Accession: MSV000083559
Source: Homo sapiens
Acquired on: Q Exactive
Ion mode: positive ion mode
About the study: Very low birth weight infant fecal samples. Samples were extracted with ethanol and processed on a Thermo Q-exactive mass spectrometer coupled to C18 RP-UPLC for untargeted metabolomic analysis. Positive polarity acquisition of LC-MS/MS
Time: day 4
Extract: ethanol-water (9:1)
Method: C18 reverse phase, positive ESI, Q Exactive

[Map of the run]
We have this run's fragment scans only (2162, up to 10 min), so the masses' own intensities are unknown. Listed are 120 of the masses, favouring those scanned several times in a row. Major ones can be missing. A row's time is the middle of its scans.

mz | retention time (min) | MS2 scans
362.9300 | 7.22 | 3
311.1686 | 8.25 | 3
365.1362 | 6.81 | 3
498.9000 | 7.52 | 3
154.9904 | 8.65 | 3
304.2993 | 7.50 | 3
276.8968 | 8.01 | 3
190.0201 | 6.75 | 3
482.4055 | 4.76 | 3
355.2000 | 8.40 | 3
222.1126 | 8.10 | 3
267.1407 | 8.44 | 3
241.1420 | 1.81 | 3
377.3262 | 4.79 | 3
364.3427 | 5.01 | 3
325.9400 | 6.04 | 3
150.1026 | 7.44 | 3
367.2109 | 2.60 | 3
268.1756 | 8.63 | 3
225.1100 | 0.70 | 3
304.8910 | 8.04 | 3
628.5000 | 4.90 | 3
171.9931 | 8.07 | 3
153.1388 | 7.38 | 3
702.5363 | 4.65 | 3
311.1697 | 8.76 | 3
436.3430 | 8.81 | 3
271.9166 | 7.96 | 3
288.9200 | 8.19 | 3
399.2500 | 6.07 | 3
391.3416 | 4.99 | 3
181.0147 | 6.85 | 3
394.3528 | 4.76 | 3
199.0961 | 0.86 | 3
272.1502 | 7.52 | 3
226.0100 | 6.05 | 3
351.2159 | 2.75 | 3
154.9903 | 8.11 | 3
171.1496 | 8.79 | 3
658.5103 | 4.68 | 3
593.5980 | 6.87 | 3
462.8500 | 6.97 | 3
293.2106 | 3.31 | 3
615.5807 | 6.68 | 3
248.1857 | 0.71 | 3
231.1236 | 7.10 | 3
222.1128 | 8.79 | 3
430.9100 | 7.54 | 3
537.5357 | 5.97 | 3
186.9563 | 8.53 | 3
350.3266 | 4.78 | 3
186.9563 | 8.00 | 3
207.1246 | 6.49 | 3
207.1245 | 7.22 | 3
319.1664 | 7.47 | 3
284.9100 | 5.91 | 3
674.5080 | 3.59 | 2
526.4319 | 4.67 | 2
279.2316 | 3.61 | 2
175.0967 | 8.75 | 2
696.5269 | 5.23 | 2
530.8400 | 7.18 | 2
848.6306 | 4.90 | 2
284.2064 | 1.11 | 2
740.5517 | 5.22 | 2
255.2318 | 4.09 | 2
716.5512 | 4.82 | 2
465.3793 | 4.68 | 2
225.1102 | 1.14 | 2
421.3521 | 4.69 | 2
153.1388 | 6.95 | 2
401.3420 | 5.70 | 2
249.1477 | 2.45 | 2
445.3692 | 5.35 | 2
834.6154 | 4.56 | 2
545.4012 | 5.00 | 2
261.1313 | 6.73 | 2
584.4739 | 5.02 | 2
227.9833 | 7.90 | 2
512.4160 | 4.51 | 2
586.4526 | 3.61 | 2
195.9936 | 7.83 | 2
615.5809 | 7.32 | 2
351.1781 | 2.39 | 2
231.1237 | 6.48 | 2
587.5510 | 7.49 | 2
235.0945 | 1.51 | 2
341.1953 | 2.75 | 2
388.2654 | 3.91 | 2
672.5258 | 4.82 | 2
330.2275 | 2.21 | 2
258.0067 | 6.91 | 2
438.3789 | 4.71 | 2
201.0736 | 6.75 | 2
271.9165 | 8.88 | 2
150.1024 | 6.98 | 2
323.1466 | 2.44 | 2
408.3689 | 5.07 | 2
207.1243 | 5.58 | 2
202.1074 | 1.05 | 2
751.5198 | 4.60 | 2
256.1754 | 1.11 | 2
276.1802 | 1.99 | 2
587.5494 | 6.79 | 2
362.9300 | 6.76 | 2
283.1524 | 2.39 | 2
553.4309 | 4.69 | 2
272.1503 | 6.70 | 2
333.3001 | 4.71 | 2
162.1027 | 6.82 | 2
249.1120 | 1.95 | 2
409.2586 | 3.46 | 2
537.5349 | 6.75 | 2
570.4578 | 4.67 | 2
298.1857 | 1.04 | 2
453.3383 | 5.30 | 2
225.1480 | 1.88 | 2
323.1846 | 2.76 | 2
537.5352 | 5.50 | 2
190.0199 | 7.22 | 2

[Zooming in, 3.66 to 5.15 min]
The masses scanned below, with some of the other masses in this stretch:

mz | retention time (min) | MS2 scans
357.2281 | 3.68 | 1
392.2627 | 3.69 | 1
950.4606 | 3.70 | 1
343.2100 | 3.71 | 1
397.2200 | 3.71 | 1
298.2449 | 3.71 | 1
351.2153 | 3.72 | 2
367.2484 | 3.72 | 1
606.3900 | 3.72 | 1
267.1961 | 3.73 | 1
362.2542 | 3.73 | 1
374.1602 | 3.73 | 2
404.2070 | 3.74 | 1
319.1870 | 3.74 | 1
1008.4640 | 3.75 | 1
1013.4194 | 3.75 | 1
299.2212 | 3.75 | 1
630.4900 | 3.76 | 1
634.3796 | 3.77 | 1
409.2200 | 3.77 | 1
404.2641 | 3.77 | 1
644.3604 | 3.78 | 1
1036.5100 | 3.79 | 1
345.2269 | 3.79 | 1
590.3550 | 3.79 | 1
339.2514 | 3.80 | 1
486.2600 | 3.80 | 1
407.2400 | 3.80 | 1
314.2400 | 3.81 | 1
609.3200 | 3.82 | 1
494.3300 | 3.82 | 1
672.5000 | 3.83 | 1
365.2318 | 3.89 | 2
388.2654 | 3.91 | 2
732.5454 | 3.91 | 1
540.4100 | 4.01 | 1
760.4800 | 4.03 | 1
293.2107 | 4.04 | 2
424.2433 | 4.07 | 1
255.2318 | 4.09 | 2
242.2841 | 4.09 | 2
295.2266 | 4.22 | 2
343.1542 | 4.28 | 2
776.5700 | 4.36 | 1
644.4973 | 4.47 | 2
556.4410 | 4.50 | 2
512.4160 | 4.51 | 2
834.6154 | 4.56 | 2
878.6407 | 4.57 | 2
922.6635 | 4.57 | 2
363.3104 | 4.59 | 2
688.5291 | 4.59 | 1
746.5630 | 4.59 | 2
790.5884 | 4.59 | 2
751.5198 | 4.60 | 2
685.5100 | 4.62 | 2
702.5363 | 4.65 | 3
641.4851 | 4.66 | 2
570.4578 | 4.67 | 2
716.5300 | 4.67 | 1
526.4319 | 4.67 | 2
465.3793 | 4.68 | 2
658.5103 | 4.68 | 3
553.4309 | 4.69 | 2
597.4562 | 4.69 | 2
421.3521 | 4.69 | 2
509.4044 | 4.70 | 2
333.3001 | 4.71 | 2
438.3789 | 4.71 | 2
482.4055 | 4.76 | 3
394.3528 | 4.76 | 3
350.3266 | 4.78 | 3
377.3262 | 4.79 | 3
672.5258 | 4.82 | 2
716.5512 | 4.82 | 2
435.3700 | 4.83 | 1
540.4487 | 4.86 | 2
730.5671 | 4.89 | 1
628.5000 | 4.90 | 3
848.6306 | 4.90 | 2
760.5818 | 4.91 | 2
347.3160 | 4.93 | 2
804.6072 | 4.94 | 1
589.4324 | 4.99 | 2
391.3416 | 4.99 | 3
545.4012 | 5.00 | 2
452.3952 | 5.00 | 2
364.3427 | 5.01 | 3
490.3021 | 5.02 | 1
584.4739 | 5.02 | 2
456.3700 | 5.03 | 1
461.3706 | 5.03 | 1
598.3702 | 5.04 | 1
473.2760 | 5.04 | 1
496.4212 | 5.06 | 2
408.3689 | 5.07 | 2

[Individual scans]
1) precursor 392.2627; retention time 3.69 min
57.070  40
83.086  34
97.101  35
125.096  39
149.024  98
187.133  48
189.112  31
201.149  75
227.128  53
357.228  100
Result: Ion formula probably C19H38NO7+.
Peak assignments:
m/z 357.228 C19H33O6+ (loss of H2O + NH3)
m/z 201.149 C11H21O3+
m/z 189.112 C9H17O4+
m/z 187.133 C10H19O3+
m/z 149.024 C8H5O3+
m/z 125.096 C8H13O+
m/z 97.101 C7H13+
m/z 83.086 C6H11+
m/z 57.070 C4H9+

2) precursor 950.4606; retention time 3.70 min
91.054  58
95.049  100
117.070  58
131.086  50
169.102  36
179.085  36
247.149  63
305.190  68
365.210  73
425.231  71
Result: Small ions: 169.102 C13H13+, 131.086 C10H11+, 117.070 C9H9+, 91.054 C7H7+. Commonly read as 91.054 (benzyl or tropylium), though other structures fit.

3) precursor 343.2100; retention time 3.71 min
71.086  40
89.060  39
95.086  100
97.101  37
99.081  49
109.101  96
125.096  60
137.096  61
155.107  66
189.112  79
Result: Likely formula C18H30O6 ([M+H]+, ion C18H31O6+).
Peak assignments:
m/z 189.112 C9H17O4+
m/z 155.107 C9H15O2+
m/z 137.096 C9H13O+
m/z 125.096 C8H13O+
m/z 109.101 C8H13+
m/z 99.081 C6H11O+
m/z 97.101 C7H13+
m/z 95.086 C7H11+
m/z 89.060 C4H9O2+
m/z 71.086 C5H11+

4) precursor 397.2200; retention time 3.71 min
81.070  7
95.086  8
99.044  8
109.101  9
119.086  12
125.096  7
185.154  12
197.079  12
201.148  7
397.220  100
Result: Ion formula probably C19H34NaO7+. The call may need more than this one scan.
Peak assignments:
m/z 397.220 precursor
m/z 201.148 C11H21O3+
m/z 197.079 C8H14NaO4+
m/z 185.154 C11H21O2+
m/z 125.096 C8H13O+
m/z 119.086 C9H11+
m/z 109.101 C8H13+
m/z 99.044 C5H7O2+
m/z 95.086 C7H11+
m/z 81.070 C6H9+

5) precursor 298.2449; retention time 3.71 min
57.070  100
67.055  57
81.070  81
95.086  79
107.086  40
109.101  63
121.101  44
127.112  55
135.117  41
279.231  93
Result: Small ions: 95.086 C7H11+, 81.070 C6H9+, 67.055 C5H7+, 57.070 C4H9+.

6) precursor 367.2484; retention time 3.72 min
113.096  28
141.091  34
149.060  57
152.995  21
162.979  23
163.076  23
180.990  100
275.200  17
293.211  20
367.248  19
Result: Likely formula C21H34O5 ([M+H]+, ion C21H35O5+). This scan alone may not settle the call.
Peak assignments:
m/z 367.248 precursor
m/z 293.211 C18H29O3+ (loss of C3H6O2)
m/z 275.200 C18H27O2+ (loss of C3H8O3)
m/z 163.076 C10H11O2+
m/z 149.060 C9H9O2+
m/z 141.091 C8H13O2+
m/z 113.096 C7H13O+

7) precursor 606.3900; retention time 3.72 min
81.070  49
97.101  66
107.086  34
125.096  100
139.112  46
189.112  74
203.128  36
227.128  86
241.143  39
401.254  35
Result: Ion formula probably C30H56NO11+.
Peak assignments:
m/z 401.254 C21H37O7+
m/z 241.143 C13H21O4+
m/z 227.128 C12H19O4+
m/z 203.128 C10H19O4+
m/z 189.112 C9H17O4+
m/z 139.112 C9H15O+
m/z 125.096 C8H13O+
m/z 107.086 C8H11+
m/z 97.101 C7H13+
m/z 81.070 C6H9+

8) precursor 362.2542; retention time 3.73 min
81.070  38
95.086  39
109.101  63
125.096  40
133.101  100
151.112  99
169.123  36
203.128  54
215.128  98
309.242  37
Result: Likely formula C18H32O6 ([M+NH4]+, ion C18H36NO6+). This scan alone may not settle the call.
Peak assignments:
m/z 215.128 C11H19O4+
m/z 203.128 C10H19O4+
m/z 169.123 C10H17O2+
m/z 151.112 C10H15O+
m/z 133.101 C10H13+
m/z 125.096 C8H13O+
m/z 109.101 C8H13+
m/z 95.086 C7H11+
m/z 81.070 C6H9+

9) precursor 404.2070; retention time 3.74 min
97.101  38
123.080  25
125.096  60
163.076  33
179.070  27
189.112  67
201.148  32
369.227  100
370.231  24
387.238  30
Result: Likely formula C22H26O6 ([M+NH4]+, ion C22H30NO6+). This scan alone may not settle the call.
Peak assignments:
m/z 201.148 C11H21O3+
m/z 189.112 C9H17O4+
m/z 179.070 C10H11O3+
m/z 163.076 C10H11O2+
m/z 125.096 C8H13O+
m/z 123.080 C8H11O+
m/z 97.101 C7H13+

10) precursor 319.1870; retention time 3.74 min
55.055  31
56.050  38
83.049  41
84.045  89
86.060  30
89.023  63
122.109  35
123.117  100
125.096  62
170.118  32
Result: Likely formula C14H23NO6 ([M+NH4]+, ion C14H27N2O6+). Another ion of the same compound would help confirm this.
Peak assignments:
m/z 170.118 C9H16NO2+
m/z 125.096 C8H13O+
m/z 123.117 C9H15+
m/z 89.023 C3H5O3+
m/z 86.060 C4H8NO+
m/z 84.045 C4H6NO+
m/z 83.049 C5H7O+
m/z 56.050 C3H6N+
m/z 55.055 C4H7+

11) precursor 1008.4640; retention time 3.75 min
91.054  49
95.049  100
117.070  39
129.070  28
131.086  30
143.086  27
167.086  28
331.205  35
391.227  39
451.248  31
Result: Small ions: 143.086 C11H11+, 131.086 C10H11+, 129.070 C10H9+, 117.070 C9H9+, 91.054 C7H7+. Commonly read as 91.054 (benzyl or tropylium), though other structures fit.

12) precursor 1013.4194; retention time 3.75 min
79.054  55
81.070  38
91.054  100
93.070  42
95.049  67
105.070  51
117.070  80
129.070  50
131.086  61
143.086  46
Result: Small ions: 143.086 C11H11+, 131.086 C10H11+, 129.070 C10H9+, 117.070 C9H9+, 105.070 C8H9+, 93.070 C7H9+, 91.054 C7H7+, 81.070 C6H9+, 79.054 C6H7+. Commonly read as 91.054 (benzyl or tropylium), though other structures fit.

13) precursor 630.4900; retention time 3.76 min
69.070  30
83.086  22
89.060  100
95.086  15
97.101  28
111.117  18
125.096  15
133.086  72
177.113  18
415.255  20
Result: Small ions: 111.117 C8H15+, 97.101 C7H13+, 95.086 C7H11+, 89.060 C4H9O2+, 83.086 C6H11+, 69.070 C5H9+. Commonly read as 89.060 (polyethylene glycol unit), though other structures fit. Tentative formulas, best first: C35H68NO8+ 0.19.

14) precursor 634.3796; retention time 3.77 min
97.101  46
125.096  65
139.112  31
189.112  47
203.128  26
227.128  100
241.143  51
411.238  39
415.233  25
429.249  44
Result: Ion formula probably C31H56NO12+.
Peak assignments:
m/z 429.249 C22H37O8+
m/z 415.233 C21H35O8+
m/z 411.238 C22H35O7+
m/z 241.143 C13H21O4+
m/z 227.128 C12H19O4+
m/z 203.128 C10H19O4+
m/z 189.112 C9H17O4+
m/z 139.112 C9H15O+
m/z 125.096 C8H13O+
m/z 97.101 C7H13+

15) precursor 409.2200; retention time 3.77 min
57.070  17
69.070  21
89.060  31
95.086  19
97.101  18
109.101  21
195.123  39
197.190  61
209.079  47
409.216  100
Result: Small ions: 109.101 C8H13+, 97.101 C7H13+, 95.086 C7H11+, 89.060 C4H9O2+, 69.070 C5H9+, 57.070 C4H9+. Commonly read as 89.060 (polyethylene glycol unit), though other structures fit. Tentative formulas, best first: C20H34NaO7+ 0.13.

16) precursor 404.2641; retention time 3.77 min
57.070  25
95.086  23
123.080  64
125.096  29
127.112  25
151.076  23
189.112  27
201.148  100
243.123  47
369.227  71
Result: Likely formula C20H34O7 ([M+NH4]+, ion C20H38NO7+).
Peak assignments:
m/z 369.227 C20H33O6+ (loss of H2O + NH3)
m/z 243.123 C12H19O5+
m/z 201.148 C11H21O3+
m/z 189.112 C9H17O4+
m/z 151.076 C9H11O2+
m/z 127.112 C8H15O+
m/z 125.096 C8H13O+
m/z 123.080 C8H11O+
m/z 95.086 C7H11+
m/z 57.070 C4H9+

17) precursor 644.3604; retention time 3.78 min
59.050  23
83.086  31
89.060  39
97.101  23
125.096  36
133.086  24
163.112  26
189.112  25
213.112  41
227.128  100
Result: Small ions: 97.101 C7H13+, 89.060 C4H9O2+, 83.086 C6H11+, 59.050 C3H7O+. Commonly read as 89.060 (polyethylene glycol unit), though other structures fit.

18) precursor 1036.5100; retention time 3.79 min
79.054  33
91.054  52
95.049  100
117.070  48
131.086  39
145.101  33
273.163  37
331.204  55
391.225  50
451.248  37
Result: Small ions: 145.101 C11H13+, 131.086 C10H11+, 117.070 C9H9+, 91.054 C7H7+, 79.054 C6H7+. Commonly read as 91.054 (benzyl or tropylium), though other structures fit.

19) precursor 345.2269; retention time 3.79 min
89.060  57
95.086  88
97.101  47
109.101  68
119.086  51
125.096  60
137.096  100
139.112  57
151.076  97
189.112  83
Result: Appears at about the same time as scan 8, and together they fit one molecule, C18H32O6, as [M+NH4]+ there and [M+H]+ here. That would make the ion C18H33O6+.
Peak assignments:
m/z 189.112 C9H17O4+
m/z 151.076 C9H11O2+
m/z 139.112 C9H15O+
m/z 137.096 C9H13O+
m/z 125.096 C8H13O+
m/z 119.086 C9H11+
m/z 109.101 C8H13+
m/z 97.101 C7H13+
m/z 95.086 C7H11+
m/z 89.060 C4H9O2+

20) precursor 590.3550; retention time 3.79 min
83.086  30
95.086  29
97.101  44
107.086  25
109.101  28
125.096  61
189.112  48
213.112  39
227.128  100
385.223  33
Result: Small ions: 109.101 C8H13+, 107.086 C8H11+, 97.101 C7H13+, 95.086 C7H11+, 83.086 C6H11+. Tentative formulas, best first: C29H52NO11+ 0.26.

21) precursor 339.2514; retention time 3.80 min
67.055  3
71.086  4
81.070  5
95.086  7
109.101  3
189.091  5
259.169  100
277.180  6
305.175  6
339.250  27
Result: Likely formula C20H34O4 ([M+H]+, ion C20H35O4+). This scan alone may not settle the call.
Peak assignments:
m/z 339.250 precursor
m/z 277.180 C17H25O3+
m/z 259.169 C17H23O2+
m/z 95.086 C7H11+
m/z 81.070 C6H9+
m/z 71.086 C5H11+

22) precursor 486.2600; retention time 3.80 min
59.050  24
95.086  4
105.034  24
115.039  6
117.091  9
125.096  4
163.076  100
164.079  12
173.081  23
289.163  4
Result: Small ions: 115.039 C5H7O3+, 59.050 C3H7O+. Tentative formulas, best first: C26H36N3O6+ 0.09.

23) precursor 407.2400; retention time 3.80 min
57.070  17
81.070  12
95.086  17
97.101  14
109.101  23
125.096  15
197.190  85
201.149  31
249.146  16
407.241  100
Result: Ion formula probably C21H36NaO6+. Another ion of the same compound would help confirm this.
Peak assignments:
m/z 407.241 precursor
m/z 249.146 C13H22NaO3+
m/z 201.149 C11H21O3+
m/z 197.190 C13H25O+
m/z 125.096 C8H13O+
m/z 109.101 C8H13+
m/z 97.101 C7H13+
m/z 95.086 C7H11+
m/z 81.070 C6H9+
m/z 57.070 C4H9+

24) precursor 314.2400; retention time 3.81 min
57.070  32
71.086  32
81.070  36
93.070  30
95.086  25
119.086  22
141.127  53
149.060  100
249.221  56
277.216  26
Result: Ion formula probably C18H33O4+. What was isolated is the M+1 isotope of that ion.

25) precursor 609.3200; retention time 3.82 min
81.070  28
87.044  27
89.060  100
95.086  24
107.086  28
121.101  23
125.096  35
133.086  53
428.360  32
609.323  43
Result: Ion formula probably C30H50NaO11+.
Peak assignments:
m/z 609.323 precursor
m/z 133.086 C6H13O3+
m/z 125.096 C8H13O+
m/z 121.101 C9H13+
m/z 107.086 C8H11+
m/z 95.086 C7H11+
m/z 89.060 C4H9O2+
m/z 87.044 C4H7O2+
m/z 81.070 C6H9+

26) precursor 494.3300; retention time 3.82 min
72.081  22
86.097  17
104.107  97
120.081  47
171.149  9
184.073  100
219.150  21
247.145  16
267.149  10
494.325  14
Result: Small ions: 120.081 C8H10N+, 104.107 C5H14NO+, 86.097 C5H12N+, 72.081 C4H10N+. Commonly read as 120.081 (phenylalanine immonium), 104.107 (choline), though other structures fit.

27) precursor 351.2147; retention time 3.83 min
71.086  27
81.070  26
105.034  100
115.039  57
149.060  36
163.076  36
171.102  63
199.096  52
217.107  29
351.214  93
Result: Likely formula C20H30O5 ([M+H]+, ion C20H31O5+).
Peak assignments:
m/z 351.214 precursor
m/z 217.107 C10H17O5+
m/z 199.096 C10H15O4+
m/z 171.102 C9H15O3+
m/z 163.076 C10H11O2+
m/z 149.060 C9H9O2+
m/z 115.039 C5H7O3+
m/z 105.034 C7H5O+
m/z 81.070 C6H9+
m/z 71.086 C5H11+

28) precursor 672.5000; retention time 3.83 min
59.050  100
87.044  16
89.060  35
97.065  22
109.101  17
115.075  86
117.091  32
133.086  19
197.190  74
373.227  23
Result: Small ions: 109.101 C8H13+, 89.060 C4H9O2+, 87.044 C4H7O2+, 59.050 C3H7O+. Commonly read as 89.060 (polyethylene glycol unit), though other structures fit.

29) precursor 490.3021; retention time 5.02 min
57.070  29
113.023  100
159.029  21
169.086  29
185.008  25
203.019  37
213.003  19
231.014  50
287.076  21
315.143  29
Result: Likely formula C24H40O9 ([M+NH4]+, ion C24H44NO9+). Likely class: Carboxylic acids and derivatives. This scan alone may not settle the call.
Peak assignments:
m/z 315.143 C15H23O7+
m/z 231.014 C8H7O8+
m/z 213.003 C8H5O7+
m/z 203.019 C7H7O7+
m/z 185.008 C7H5O6+
m/z 169.086 C9H13O3+
m/z 159.029 C6H7O5+
m/z 113.023 C5H5O3+
m/z 57.070 C4H9+

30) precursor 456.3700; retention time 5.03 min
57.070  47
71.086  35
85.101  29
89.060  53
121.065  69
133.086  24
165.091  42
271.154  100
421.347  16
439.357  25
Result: Small ions: 89.060 C4H9O2+, 85.101 C6H13+, 71.086 C5H11+, 57.070 C4H9+. Commonly read as 89.060 (polyethylene glycol unit), though other structures fit.

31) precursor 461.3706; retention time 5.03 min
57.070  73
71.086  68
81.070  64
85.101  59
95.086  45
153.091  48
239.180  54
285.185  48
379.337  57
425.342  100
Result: Small ions: 95.086 C7H11+, 85.101 C6H13+, 81.070 C6H9+, 71.086 C5H11+, 57.070 C4H9+.

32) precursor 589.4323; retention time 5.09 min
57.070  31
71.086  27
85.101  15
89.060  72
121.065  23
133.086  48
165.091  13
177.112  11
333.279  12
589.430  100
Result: Ion formula probably C30H62NaO9+. Another ion of the same compound would help confirm this.
Peak assignments:
m/z 589.430 precursor
m/z 177.112 C8H17O4+
m/z 165.091 C10H13O2+
m/z 133.086 C6H13O3+
m/z 121.065 C8H9O+
m/z 89.060 C4H9O2+
m/z 85.101 C6H13+
m/z 71.086 C5H11+
m/z 57.070 C4H9+

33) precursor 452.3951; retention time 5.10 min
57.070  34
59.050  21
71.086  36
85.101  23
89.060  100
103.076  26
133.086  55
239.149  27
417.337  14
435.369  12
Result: Tentatively CCCCCCCCCCCCCCOCCOCCOCCOCCOCCO or a related isomer (C24H50O6, [M+NH4]+). Likely class: Organooxygen compounds.
Peak assignments:
m/z 435.369 C24H51O6+ (loss of NH3)
m/z 239.149 C10H23O6+
m/z 103.076 C5H11O2+
m/z 85.101 C6H13+
m/z 71.086 C5H11+
m/z 59.050 C3H7O+
m/z 57.070 C4H9+

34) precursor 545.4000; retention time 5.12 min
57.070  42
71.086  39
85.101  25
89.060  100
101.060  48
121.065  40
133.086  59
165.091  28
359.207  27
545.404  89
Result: Ion formula probably C28H58NaO8+. Another ion of the same compound would help confirm this.
Peak assignments:
m/z 545.404 precursor
m/z 359.207 C16H32NaO7+
m/z 165.091 C10H13O2+
m/z 121.065 C8H9O+
m/z 101.060 C5H9O2+
m/z 85.101 C6H13+
m/z 71.086 C5H11+
m/z 57.070 C4H9+

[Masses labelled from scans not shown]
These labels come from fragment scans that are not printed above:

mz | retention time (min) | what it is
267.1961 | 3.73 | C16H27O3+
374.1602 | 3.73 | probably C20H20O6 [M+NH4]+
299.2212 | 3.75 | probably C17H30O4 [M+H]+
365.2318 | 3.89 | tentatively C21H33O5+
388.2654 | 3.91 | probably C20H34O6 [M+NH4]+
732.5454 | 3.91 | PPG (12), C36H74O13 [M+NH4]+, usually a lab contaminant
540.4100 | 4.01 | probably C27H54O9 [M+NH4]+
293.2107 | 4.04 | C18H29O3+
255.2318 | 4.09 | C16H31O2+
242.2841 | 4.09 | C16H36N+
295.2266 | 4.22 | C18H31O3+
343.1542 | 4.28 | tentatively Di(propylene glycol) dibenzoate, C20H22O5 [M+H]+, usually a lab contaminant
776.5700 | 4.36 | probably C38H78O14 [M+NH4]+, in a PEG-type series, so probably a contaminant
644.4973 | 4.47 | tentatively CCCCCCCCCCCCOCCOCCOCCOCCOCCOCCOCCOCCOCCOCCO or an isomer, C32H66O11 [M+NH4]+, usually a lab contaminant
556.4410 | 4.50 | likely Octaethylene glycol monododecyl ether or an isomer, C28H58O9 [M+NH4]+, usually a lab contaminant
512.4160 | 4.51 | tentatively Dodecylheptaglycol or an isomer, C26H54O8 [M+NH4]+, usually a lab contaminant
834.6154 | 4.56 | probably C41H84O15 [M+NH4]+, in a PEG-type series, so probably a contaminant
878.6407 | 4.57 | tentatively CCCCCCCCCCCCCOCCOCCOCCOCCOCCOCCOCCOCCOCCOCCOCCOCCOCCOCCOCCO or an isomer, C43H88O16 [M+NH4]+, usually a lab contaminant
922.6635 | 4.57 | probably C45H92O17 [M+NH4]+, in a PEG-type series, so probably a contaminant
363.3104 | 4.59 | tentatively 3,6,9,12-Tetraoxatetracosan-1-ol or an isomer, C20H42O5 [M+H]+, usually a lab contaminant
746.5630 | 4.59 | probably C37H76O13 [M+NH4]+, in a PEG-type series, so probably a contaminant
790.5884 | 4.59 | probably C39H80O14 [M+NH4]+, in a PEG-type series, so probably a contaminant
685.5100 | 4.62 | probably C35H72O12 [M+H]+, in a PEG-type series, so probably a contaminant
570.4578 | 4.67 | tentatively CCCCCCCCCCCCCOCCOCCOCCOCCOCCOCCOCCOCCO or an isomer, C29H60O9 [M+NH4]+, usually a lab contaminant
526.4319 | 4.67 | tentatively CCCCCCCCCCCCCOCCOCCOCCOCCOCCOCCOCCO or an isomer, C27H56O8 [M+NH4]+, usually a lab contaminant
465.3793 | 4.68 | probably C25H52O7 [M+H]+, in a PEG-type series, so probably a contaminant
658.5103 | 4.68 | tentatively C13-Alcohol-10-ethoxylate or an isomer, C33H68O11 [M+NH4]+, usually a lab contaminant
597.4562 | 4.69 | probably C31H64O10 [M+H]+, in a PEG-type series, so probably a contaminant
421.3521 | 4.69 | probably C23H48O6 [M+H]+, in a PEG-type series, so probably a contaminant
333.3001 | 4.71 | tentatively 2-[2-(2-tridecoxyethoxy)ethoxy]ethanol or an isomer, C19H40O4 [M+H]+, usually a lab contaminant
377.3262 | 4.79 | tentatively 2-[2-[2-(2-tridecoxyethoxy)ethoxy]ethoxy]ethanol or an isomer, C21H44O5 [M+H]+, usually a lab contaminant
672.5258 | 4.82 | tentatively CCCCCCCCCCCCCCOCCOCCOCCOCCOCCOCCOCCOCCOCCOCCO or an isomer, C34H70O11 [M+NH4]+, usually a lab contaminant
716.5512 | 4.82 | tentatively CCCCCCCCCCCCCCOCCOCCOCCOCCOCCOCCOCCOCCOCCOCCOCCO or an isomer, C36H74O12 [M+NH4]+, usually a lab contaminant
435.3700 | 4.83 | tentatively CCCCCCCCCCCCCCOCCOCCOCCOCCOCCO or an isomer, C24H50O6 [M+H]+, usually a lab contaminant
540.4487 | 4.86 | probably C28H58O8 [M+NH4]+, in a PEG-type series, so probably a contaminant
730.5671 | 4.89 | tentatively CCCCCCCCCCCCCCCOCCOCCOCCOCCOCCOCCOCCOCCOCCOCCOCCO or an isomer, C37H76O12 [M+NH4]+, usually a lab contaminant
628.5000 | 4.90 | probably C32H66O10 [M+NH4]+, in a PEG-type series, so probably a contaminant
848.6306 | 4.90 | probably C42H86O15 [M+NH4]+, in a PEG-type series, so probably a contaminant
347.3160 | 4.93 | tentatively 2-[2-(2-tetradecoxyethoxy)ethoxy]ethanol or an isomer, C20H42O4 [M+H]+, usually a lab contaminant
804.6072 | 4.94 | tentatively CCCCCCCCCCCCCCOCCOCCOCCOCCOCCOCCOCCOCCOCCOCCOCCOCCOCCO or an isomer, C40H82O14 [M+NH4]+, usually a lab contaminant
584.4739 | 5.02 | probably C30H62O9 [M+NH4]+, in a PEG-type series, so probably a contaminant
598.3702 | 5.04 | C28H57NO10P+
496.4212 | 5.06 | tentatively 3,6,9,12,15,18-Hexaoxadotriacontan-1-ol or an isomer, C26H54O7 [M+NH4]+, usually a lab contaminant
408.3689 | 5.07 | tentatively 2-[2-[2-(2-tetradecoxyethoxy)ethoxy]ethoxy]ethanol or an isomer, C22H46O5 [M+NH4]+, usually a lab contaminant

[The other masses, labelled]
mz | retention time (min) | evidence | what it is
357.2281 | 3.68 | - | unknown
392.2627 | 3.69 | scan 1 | tentatively C19H38NO7+
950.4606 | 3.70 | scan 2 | unknown
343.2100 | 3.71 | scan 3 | probably C18H30O6 [M+H]+
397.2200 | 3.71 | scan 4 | tentatively C19H34NaO7+
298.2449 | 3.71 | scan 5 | unknown
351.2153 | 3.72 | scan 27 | probably C20H30O5 [M+H]+
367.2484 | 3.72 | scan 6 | probably C21H34O5 [M+H]+
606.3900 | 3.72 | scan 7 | tentatively C30H56NO11+
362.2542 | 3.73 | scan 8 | probably C18H32O6 [M+NH4]+
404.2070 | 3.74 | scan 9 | probably C22H26O6 [M+NH4]+
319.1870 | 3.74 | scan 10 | probably C14H23NO6 [M+NH4]+
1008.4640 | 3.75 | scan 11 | unknown
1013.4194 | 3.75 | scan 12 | unknown
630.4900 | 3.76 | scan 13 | unknown
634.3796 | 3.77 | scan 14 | tentatively C31H56NO12+
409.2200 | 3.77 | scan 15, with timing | probably [M+Na]+ of the molecule that gives 404.2641 (C20H34O7)
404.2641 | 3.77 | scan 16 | probably C20H34O7 [M+NH4]+
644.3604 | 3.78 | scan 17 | unknown
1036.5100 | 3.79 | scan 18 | unknown
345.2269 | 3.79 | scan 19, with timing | probably [M+H]+ of the molecule that gives 362.2542 (C18H32O6)
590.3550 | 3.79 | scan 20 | unknown
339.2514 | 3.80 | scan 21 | probably C20H34O4 [M+H]+
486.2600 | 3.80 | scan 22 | unknown
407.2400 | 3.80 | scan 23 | tentatively C21H36NaO6+
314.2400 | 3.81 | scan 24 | perhaps an isotope peak of C18H33O4+
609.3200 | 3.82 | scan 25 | tentatively C30H50NaO11+
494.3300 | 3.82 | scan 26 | unknown
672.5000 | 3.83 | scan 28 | unknown
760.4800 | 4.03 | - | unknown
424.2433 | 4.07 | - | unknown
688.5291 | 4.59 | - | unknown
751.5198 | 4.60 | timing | probably [M+Na]+ of the molecule that gives 746.5630 (C37H76O13), in a PEG-type series, so probably a contaminant
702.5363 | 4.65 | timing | probably [M+NH4]+ of the molecule that gives 685.5100 (C35H72O12), in a PEG-type series, so probably a contaminant
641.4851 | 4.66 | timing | probably [M+H]+ of the molecule that gives 658.5103 (tentatively C13-Alcohol-10-ethoxylate or an isomer), usually a lab contaminant
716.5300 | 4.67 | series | probably an ethoxylated polymer, in a series 44.026 Da apart in neutral mass
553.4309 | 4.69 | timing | probably [M+H]+ of the molecule that gives 570.4578 (tentatively CCCCCCCCCCCCCOCCOCCOCCOCCOCCOCCOCCOCCO or an isomer), usually a lab contaminant
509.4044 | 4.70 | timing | probably [M+H]+ of the molecule that gives 526.4319 (tentatively CCCCCCCCCCCCCOCCOCCOCCOCCOCCOCCOCCO or an isomer), usually a lab contaminant
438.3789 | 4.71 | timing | probably [M+NH4]+ of the molecule that gives 421.3521 (C23H48O6), in a PEG-type series, so probably a contaminant
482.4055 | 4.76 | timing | probably [M+NH4]+ of the molecule that gives 465.3793 (C25H52O7), in a PEG-type series, so probably a contaminant
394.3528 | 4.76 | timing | probably [M+NH4]+ of the molecule that gives 377.3262 (C21H44O5), usually a lab contaminant
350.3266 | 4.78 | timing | probably [M+NH4]+ of the molecule that gives 333.3001 (tentatively 2-[2-(2-tridecoxyethoxy)ethoxy]ethanol or an isomer), usually a lab contaminant
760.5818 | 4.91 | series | probably an ethoxylated polymer, in a series 44.026 Da apart in neutral mass
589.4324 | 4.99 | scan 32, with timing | probably [M+Na]+ of the molecule that gives 584.4739 (C30H62O9), in a PEG-type series, so probably a contaminant
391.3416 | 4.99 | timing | probably [M+H]+ of the molecule that gives 408.3689 (C22H46O5), usually a lab contaminant
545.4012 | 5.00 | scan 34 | tentatively C28H58NaO8+
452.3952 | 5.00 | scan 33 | tentatively CCCCCCCCCCCCCCOCCOCCOCCOCCOCCO or an isomer, C24H50O6 [M+NH4]+, usually a lab contaminant
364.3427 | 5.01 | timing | probably [M+NH4]+ of the molecule that gives 347.3160 (tentatively 2-[2-(2-tetradecoxyethoxy)ethoxy]ethanol or an isomer), usually a lab contaminant
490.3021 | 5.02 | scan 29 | probably C24H40O9 [M+NH4]+
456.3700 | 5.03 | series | probably an ethoxylated polymer, in a series 44.026 Da apart in neutral mass
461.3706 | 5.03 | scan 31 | unknown
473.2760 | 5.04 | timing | probably [M+H]+ of the molecule that gives 490.3021 (C24H40O9)

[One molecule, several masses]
- At 3.73 min, 2 masses probably come from one molecule, C18H32O6: 362.2542 [M+NH4]+ and 345.2269 [M+H]+.
- At 3.77 min, 2 masses probably come from one molecule, C20H34O7: 404.2641 [M+NH4]+ and 409.2200 [M+Na]+.
- At 4.59 min, 2 masses probably come from one molecule, C37H76O13, in a PEG-type series, so probably a contaminant: 746.5630 [M+NH4]+ and 751.5198 [M+Na]+.
- At 4.62 min, 2 masses probably come from one molecule, C35H72O12, in a PEG-type series, so probably a contaminant: 685.5100 [M+H]+ and 702.5363 [M+NH4]+.
- At 4.67 min, 2 masses probably come from one molecule, tentatively CCCCCCCCCCCCCOCCOCCOCCOCCOCCOCCOCCOCCO or an isomer (C29H60O9), usually a lab contaminant: 570.4578 [M+NH4]+ and 553.4309 [M+H]+.
- At 4.67 min, 2 masses probably come from one molecule, tentatively CCCCCCCCCCCCCOCCOCCOCCOCCOCCOCCOCCO or an isomer (C27H56O8), usually a lab contaminant: 526.4319 [M+NH4]+ and 509.4044 [M+H]+.
- At 4.68 min, 2 masses probably come from one molecule, C25H52O7, in a PEG-type series, so probably a contaminant: 465.3793 [M+H]+ and 482.4055 [M+NH4]+.
- At 4.68 min, 2 masses probably come from one molecule, tentatively C13-Alcohol-10-ethoxylate or an isomer (C33H68O11), usually a lab contaminant: 658.5103 [M+NH4]+ and 641.4851 [M+H]+.
- At 4.69 min, 2 masses probably come from one molecule, C23H48O6, in a PEG-type series, so probably a contaminant: 421.3521 [M+H]+ and 438.3789 [M+NH4]+.
- At 4.71 min, 2 masses probably come from one molecule, tentatively 2-[2-(2-tridecoxyethoxy)ethoxy]ethanol or an isomer (C19H40O4), usually a lab contaminant: 333.3001 [M+H]+ and 350.3266 [M+NH4]+.
- At 4.79 min, 2 masses probably come from one molecule, tentatively 2-[2-[2-(2-tridecoxyethoxy)ethoxy]ethoxy]ethanol or an isomer (C21H44O5), usually a lab contaminant: 377.3262 [M+H]+ and 394.3528 [M+NH4]+.
- At 4.93 min, 2 masses probably come from one molecule, tentatively 2-[2-(2-tetradecoxyethoxy)ethoxy]ethanol or an isomer (C20H42O4), usually a lab contaminant: 347.3160 [M+H]+ and 364.3427 [M+NH4]+.
- At 5.02 min, 2 masses probably come from one molecule, C24H40O9: 490.3021 [M+NH4]+ and 473.2760 [M+H]+.
- At 5.02 min, 2 masses probably come from one molecule, C30H62O9, in a PEG-type series, so probably a contaminant: 584.4739 [M+NH4]+ and 589.4324 [M+Na]+.
- At 5.07 min, 2 masses probably come from one molecule, tentatively 2-[2-[2-(2-tetradecoxyethoxy)ethoxy]ethoxy]ethanol or an isomer (C22H46O5), usually a lab contaminant: 408.3689 [M+NH4]+ and 391.3416 [M+H]+.